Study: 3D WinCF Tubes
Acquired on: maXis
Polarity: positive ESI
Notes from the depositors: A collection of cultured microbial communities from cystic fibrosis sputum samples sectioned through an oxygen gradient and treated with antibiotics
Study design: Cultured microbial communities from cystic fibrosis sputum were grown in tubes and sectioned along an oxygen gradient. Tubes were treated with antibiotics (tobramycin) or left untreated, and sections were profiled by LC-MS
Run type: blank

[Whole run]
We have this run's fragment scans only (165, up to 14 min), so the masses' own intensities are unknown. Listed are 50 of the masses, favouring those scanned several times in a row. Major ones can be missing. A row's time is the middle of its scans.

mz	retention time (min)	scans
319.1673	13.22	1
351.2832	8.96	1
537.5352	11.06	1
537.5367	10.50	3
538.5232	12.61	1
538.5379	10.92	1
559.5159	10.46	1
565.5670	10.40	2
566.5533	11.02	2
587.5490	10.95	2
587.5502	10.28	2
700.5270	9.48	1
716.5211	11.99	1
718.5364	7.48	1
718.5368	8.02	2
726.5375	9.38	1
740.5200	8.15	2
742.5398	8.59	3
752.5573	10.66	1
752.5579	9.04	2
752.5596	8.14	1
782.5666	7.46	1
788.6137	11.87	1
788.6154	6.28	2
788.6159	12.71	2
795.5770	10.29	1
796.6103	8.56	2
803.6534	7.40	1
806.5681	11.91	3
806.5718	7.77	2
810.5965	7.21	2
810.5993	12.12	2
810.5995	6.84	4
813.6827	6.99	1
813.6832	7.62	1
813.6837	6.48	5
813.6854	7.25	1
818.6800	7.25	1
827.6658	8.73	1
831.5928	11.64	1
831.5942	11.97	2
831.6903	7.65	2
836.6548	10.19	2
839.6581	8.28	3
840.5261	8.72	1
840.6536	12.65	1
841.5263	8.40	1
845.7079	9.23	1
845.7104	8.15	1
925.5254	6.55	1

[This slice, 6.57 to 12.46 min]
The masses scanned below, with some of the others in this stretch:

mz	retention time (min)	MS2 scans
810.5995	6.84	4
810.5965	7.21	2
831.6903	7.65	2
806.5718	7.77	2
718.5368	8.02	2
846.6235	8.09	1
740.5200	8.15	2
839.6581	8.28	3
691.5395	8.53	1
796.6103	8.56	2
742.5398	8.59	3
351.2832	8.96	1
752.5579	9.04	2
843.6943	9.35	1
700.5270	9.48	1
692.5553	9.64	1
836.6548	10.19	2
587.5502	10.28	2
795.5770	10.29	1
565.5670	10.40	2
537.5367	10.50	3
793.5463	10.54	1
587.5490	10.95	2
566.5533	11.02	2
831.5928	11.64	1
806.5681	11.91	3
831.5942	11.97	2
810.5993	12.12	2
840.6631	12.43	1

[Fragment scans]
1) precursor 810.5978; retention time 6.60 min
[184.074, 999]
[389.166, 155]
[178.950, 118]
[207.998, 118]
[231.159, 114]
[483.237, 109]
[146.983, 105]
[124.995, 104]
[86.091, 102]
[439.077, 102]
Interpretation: Probably PC 38:4, C46H84NO8P, as [M+H]+. Estimated probability 0.74.
Peaks: m/z 146.983 C4H4O4P+; m/z 207.998 C5H7NO6P+; m/z 231.159 C12H23O4+

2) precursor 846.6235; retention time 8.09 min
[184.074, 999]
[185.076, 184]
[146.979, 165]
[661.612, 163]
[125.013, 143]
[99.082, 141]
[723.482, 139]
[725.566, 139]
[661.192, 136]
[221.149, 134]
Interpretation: Ion C46H89NO10P+, likely [M+H]+ of C46H88NO10P; structure open. Estimated probability 0.74. Class: Glycerophospholipids.
Peaks: m/z 661.612 C43H81O4+; m/z 725.566 C39H82O9P+

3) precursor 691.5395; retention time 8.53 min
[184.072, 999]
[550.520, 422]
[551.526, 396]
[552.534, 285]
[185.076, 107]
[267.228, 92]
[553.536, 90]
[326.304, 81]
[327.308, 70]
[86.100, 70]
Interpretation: Tentative composition C37H76N2O7P+. Estimated probability 0.50.
Peaks: m/z 326.304 C20H40NO2+; m/z 550.520 C35H68NO3+; m/z 552.534 C35H70NO3+

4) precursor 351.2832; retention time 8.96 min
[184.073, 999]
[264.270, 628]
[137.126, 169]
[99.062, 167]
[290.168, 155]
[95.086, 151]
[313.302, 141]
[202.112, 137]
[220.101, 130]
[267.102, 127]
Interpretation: Low-mass fragments fit 95.086 C7H11+.

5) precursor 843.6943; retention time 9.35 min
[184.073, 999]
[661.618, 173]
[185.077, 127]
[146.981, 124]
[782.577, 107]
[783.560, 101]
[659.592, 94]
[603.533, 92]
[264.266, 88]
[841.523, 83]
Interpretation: Probably PC O-40:3, C48H92NO7P, as [M+NH4]+. Estimated probability 0.74.
Peaks: m/z 264.266 C18H34N+

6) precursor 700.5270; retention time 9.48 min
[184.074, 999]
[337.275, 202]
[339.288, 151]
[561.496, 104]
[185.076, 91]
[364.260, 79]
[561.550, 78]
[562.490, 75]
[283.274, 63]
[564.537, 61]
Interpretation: Tentative composition C39H75NO7P+. Estimated probability 0.74.
Peaks: m/z 339.288 C21H39O3+; m/z 561.496 C33H70O4P+; m/z 562.490 C32H69NO4P+

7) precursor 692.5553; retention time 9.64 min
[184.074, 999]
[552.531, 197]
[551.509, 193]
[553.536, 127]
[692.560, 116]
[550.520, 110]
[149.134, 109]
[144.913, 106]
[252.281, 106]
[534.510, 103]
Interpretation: Tentative composition C38H79NO7P+. Estimated probability 0.57.
Peaks: m/z 550.520 C35H68NO3+; m/z 552.531 C35H70NO3+; m/z 692.560 C38H79NO7P+ precursor

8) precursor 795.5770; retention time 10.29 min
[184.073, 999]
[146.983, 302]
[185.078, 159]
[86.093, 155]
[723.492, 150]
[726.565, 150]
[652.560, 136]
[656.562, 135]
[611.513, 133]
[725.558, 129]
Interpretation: Unassigned.

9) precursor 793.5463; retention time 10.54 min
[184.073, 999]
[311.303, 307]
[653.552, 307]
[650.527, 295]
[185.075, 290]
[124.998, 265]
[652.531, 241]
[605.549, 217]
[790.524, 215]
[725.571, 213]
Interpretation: Tentative composition C44H78N2O8P+. Estimated probability 0.57.
Peaks: m/z 124.998 C4HN2O3+; m/z 311.303 C19H39N2O+; m/z 650.527 C39H73NO4P+; m/z 652.531 C42H70NO4+

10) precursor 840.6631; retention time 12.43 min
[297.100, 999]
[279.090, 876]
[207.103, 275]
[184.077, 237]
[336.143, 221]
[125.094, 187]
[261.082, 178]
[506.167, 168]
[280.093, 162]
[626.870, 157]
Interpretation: Tentative composition C48H90NO10+. This scan alone may not settle the call.

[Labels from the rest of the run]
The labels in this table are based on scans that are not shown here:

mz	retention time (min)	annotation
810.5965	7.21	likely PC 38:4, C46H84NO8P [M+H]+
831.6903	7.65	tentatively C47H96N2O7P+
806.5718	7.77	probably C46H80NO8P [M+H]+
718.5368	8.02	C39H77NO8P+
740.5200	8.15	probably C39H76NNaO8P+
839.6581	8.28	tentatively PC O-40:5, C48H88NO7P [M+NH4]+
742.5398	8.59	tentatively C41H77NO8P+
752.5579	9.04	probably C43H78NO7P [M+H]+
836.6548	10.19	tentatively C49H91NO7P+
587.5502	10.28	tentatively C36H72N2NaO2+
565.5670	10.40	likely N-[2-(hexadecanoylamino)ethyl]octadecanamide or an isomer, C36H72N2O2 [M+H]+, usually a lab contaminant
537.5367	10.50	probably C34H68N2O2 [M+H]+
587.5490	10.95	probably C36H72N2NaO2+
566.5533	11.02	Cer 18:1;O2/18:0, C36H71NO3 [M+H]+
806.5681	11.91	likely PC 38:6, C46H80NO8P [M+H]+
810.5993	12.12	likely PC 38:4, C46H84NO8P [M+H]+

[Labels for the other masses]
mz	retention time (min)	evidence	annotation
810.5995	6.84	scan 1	likely PC 38:4, C46H84NO8P [M+H]+
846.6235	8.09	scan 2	probably C46H88NO10P [M+H]+
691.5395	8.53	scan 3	tentatively C37H76N2O7P+
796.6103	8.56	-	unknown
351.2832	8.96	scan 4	unknown
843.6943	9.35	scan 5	likely PC O-40:3, C48H92NO7P [M+NH4]+
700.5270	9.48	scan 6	tentatively C39H75NO7P+
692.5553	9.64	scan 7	tentatively C38H79NO7P+
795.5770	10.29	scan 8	unknown
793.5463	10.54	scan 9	tentatively C44H78N2O8P+
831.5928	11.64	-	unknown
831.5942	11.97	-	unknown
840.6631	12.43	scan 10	tentatively C48H90NO10+